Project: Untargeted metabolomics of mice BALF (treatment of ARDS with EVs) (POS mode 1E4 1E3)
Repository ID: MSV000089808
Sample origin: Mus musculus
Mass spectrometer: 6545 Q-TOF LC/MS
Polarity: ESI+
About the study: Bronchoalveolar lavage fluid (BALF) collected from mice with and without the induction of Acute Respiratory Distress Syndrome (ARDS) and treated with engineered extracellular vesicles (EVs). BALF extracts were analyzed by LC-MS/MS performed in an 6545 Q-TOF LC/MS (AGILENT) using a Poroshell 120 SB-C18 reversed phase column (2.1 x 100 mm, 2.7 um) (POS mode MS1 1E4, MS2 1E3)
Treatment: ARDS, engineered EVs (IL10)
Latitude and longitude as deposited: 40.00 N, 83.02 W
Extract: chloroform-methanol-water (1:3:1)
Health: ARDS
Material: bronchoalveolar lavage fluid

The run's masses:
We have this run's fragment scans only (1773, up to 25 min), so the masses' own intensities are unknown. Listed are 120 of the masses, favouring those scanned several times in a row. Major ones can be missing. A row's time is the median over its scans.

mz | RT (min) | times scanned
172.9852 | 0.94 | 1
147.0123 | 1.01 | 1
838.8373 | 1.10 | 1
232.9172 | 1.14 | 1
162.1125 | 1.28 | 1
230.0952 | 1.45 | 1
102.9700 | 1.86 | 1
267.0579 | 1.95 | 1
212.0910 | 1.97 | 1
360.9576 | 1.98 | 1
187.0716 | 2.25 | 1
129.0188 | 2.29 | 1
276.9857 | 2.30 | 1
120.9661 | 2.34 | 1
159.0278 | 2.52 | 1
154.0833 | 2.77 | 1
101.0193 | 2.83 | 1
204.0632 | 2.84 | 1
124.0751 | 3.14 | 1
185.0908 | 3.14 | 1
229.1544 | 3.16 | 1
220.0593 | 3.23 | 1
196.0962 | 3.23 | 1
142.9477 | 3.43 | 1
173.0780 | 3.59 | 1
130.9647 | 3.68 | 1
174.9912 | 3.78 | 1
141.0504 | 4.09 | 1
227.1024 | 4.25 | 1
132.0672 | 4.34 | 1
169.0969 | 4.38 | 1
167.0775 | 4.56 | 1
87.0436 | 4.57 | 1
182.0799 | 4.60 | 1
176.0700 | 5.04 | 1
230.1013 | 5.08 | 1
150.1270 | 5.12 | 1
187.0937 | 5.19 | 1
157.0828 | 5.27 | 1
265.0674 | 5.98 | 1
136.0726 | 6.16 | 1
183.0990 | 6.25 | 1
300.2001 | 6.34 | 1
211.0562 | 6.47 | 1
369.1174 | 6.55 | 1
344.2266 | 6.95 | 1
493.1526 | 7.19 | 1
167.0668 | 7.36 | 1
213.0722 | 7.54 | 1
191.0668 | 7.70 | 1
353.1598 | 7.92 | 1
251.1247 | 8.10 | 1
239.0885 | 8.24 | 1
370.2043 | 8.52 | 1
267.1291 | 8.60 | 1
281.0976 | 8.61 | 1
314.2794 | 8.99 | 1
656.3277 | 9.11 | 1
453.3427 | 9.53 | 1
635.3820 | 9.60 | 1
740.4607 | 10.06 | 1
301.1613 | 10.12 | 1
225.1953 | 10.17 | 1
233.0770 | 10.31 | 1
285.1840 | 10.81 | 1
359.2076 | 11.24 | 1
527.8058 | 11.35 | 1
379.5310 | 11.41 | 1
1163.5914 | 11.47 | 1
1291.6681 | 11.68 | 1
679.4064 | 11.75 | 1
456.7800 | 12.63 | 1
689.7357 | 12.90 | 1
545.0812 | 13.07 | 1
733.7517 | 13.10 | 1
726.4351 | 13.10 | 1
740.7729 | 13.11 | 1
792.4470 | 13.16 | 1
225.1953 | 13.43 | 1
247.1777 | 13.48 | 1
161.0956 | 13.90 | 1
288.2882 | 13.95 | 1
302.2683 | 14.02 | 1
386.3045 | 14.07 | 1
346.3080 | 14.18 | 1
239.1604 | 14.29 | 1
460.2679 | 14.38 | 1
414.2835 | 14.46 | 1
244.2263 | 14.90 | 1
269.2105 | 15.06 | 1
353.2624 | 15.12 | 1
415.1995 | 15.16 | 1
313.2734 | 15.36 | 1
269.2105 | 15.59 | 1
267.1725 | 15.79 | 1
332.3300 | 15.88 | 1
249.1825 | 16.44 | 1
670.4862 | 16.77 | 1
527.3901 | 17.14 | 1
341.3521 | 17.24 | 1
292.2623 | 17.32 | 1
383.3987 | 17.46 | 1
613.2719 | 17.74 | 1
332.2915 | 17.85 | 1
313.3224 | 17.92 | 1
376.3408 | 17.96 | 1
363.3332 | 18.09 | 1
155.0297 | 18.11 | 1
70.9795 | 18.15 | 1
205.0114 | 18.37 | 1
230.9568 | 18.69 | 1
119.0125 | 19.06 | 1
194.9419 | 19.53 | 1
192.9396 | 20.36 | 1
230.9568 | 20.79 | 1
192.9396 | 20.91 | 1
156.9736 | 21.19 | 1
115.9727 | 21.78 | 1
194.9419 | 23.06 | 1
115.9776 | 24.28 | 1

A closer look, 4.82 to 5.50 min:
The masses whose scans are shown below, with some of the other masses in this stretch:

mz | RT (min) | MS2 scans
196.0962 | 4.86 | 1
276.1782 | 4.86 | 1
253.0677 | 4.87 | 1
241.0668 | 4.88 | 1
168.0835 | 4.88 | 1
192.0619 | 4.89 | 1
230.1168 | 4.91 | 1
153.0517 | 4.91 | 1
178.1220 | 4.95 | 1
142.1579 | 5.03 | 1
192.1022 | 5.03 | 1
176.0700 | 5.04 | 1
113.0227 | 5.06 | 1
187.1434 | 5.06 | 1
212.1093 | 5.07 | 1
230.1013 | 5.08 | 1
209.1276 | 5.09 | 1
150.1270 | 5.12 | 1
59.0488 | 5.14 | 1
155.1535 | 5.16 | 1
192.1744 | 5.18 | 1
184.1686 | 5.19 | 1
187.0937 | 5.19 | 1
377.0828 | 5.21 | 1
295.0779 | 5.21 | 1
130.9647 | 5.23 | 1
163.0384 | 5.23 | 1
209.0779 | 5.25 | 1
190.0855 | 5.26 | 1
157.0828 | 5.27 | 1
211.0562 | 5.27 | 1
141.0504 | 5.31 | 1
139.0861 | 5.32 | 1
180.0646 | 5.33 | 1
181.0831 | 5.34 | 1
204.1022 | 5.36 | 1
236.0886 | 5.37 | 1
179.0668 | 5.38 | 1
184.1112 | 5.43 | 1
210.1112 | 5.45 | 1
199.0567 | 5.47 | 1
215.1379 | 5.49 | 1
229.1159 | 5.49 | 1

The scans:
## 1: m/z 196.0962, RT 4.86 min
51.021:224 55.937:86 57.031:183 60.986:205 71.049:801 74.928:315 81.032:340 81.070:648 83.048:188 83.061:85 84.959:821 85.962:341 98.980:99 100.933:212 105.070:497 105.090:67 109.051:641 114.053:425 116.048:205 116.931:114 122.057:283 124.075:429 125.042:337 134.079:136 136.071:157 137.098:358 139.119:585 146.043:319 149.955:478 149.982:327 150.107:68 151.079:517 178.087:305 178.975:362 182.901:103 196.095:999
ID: C10H14NO3+; most likely C10H13NO3 as [M+H]+. No structure assigned. Much of the strong signal is not assigned to this ion.

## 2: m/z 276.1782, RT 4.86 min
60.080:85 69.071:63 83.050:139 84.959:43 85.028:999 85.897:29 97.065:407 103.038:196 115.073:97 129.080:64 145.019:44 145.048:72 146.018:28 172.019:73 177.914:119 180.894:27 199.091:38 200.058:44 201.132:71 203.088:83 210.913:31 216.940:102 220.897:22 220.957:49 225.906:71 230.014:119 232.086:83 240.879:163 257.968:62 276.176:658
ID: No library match. Tentative formulas, best first: C13H26NO5+, score 0.35.

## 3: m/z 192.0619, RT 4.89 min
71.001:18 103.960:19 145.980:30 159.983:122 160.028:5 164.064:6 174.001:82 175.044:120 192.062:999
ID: Composition C8H11NNaO3+; not identified further. This ion alone may not settle the call.

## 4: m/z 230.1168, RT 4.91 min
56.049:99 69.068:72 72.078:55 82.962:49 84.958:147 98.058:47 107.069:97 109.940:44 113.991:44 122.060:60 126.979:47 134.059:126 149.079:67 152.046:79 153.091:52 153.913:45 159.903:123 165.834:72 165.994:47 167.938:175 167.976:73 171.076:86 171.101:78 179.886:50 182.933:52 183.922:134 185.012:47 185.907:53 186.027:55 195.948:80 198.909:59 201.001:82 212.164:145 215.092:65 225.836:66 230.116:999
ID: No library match. Formula: undetermined.

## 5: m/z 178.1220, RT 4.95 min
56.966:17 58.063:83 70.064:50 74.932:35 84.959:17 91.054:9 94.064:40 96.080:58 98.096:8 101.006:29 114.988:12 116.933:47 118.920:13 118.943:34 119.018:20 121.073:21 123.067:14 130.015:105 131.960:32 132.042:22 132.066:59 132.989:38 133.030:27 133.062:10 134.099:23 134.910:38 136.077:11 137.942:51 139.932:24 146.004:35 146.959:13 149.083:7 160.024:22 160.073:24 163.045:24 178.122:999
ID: C11H16NO+; most likely C11H15NO as [M+H]+. No structure assigned.

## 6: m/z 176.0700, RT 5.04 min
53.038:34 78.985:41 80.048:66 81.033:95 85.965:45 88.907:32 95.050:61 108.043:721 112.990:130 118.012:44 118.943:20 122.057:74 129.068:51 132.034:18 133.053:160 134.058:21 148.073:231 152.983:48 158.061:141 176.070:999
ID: C10H10NO2+; most likely C10H9NO2 as [M+H]+. No structure assigned. Estimated probability 0.86.
Ranked candidates for C10H9NO2 [M+H]+: 5-(furan-2-ylmethyl)-1H-pyrrole-2-carbaldehyde, O=Cc1ccc(Cc2ccco2)[nH]1 (6%); 2,5-dimethylisoindole-4,7-dione, CC1=CC(=O)c2cn(C)cc2C1=O (4%); none of these (90%)
Assigned peaks: 176.070 = C10H10NO2+ (precursor); 158.061 = C10H8NO+ loss of H2O; 108.043 = C6H6NO+ loss of C4H4O; 95.050 = C6H7O+ loss of C4H3NO; 81.033 = C5H5O+ loss of C5H5NO; 80.048 = C5H6N+ loss of C5H4O2; 53.038 = C4H5+ loss of C6H5NO2

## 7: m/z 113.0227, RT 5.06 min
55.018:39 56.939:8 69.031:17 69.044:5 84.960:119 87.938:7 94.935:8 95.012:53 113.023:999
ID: Composition C5H5O3+; not identified further.

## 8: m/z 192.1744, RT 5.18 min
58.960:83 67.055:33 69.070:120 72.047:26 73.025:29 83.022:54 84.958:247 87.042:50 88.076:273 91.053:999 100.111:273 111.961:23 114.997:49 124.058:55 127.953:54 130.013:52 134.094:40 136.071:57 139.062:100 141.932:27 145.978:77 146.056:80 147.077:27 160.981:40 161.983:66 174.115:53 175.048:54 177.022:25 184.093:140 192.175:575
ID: Best ion formula, uncertain: C13H22N+. Estimated probability 0.83. Likely class: Benzene and substituted derivatives.
Assigned peaks: 192.175 = C13H22N+ (precursor); 100.111 = C6H14N+ loss of C7H8; 91.053 = C7H7+ loss of C6H15N; 69.070 = C5H9+ loss of C8H13N

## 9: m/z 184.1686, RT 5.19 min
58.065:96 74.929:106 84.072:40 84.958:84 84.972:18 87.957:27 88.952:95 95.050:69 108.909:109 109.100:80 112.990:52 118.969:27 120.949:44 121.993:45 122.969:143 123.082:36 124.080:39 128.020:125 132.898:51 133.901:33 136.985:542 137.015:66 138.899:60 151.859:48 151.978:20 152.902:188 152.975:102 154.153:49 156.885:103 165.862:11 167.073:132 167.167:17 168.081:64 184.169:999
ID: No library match. Formula: undetermined.

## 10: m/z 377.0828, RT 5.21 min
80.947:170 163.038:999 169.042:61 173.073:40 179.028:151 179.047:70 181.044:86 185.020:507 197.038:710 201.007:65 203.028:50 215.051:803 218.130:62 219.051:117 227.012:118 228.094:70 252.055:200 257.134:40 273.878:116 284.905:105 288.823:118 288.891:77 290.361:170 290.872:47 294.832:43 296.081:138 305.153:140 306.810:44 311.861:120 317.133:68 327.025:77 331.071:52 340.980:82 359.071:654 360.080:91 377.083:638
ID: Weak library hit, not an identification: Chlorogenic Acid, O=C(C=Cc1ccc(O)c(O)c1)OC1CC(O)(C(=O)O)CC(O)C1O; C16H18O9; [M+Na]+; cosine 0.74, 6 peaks. Tentative formulas, best first: C14H21N2O6S2+, score 0.25. Precursor loses H2O to 359.071.

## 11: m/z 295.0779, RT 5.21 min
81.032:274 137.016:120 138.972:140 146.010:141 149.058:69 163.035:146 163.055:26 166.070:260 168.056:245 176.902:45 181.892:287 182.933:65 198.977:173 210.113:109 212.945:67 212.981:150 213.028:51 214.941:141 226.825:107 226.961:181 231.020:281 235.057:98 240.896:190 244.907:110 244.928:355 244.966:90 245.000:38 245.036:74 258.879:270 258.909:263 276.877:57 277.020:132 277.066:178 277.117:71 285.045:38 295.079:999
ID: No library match. Formula: undetermined. Precursor loses H2O to 277.066, C2H4O2 to 235.057, C5H8O4 to 163.035.

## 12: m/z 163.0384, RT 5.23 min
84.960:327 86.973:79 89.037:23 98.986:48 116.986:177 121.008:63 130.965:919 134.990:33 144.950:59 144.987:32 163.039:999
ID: Likely inorganic or metal-containing ion. Estimated probability 0.80.

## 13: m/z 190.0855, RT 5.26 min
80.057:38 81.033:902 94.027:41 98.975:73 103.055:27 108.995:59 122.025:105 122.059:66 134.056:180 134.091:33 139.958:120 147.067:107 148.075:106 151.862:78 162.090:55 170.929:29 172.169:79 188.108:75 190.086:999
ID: C11H12NO2+; most likely C11H11NO2 as [M+H]+. No structure assigned. Estimated probability 0.80.
Ranked candidates for C11H11NO2 [M+H]+: 2-Acetyl-1-furfurylpyrrole, CC(=O)c1cccn1Cc1ccco1 (13%); none of these (87%)
Assigned peaks: 190.086 = C11H12NO2+ (precursor); 162.090 = C10H12NO+ loss of CO; 148.075 = C9H10NO+ loss of C2H2O; 122.059 = C7H8NO+ loss of C4H4O; 81.033 = C5H5O+ loss of C6H7NO

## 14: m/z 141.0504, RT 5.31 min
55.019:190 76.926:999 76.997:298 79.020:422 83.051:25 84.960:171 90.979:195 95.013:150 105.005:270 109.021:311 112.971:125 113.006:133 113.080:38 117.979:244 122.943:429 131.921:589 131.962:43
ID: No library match. Formula: undetermined.

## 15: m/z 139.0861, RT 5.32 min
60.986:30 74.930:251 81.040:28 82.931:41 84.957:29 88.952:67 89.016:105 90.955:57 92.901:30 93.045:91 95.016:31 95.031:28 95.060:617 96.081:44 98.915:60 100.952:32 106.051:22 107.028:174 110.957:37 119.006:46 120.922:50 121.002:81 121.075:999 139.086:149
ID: C7H11N2O+; most likely C7H10N2O as [M+H]+. No structure assigned. Estimated probability 0.98.
Assigned peaks: 139.086 = C7H11N2O+ (precursor); 121.075 = C7H9N2+ loss of H2O; 96.081 = C6H10N+ loss of HNCO; 95.060 = C5H7N2+ loss of C2H4O; 93.045 = C5H5N2+ loss of C2H6O

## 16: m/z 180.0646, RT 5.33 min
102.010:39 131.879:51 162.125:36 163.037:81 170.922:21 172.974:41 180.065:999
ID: Best ion formula, uncertain: C9H10NO3+.

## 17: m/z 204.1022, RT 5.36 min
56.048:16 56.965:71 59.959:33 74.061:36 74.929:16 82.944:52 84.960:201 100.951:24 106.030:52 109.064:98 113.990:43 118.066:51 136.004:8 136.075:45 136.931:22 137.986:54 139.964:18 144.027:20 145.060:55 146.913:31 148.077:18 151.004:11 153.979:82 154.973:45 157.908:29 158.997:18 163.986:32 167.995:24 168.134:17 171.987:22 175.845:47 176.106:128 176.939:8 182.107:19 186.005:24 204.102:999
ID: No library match. Formula: undetermined.

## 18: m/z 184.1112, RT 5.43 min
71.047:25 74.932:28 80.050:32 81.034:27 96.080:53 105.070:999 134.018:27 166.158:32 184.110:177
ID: C13H14N+; most likely C13H14N as [M]+. No structure assigned. Estimated probability 0.95.
Ranked candidates for C13H14N [M]+: 1-[(3-methylphenyl)methyl]pyridin-1-ium, Cc1cccc(C[n+]2ccccc2)c1 (18%); 1-(2-phenylethyl)pyridin-1-ium, c1ccc(CC[n+]2ccccc2)cc1 (14%); 1-[(2-methylphenyl)methyl]pyridin-1-ium, Cc1ccccc1C[n+]1ccccc1 (8%); none of these (60%)
Assigned peaks: 184.110 = C13H14N+ (precursor); 105.070 = C8H9+ loss of C5H5N; 96.080 = C6H10N+ loss of C7H4

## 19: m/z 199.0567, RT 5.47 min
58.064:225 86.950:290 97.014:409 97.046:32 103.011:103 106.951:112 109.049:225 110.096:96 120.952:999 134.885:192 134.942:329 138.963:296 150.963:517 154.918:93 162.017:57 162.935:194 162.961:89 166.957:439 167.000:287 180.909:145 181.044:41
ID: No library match. Formula: undetermined.

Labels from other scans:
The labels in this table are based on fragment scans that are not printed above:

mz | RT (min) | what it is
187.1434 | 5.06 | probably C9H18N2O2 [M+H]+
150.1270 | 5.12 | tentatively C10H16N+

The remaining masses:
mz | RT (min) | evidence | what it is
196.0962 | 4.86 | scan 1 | probably C10H13NO3 [M+H]+ (the spectrum may be mixed)
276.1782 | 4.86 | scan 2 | no label
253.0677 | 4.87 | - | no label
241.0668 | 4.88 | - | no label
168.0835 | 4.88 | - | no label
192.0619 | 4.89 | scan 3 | probably C8H11NNaO3+
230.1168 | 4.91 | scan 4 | no label
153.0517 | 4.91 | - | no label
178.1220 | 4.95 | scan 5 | probably C11H15NO [M+H]+
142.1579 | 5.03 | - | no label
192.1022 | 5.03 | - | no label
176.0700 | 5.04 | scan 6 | probably C10H9NO2 [M+H]+
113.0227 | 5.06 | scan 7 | probably C5H5O3+
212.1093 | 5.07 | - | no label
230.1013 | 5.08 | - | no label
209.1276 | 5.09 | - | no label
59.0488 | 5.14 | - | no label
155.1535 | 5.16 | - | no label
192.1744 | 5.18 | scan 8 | tentatively C13H22N+
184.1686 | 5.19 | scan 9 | no label
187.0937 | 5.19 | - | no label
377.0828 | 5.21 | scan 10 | no label
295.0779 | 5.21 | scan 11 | no label
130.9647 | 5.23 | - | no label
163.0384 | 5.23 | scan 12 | probably an inorganic or metal-containing ion
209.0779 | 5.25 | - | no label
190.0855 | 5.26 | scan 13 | probably C11H11NO2 [M+H]+
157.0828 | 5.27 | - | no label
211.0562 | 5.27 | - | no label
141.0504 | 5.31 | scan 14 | no label
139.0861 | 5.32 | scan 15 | probably C7H10N2O [M+H]+
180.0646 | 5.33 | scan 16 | tentatively C9H10NO3+
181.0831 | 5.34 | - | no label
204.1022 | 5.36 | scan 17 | no label
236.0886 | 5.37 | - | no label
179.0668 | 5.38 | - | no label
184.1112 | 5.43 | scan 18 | probably C13H14N [M]+
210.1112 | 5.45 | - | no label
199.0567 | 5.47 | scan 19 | no label
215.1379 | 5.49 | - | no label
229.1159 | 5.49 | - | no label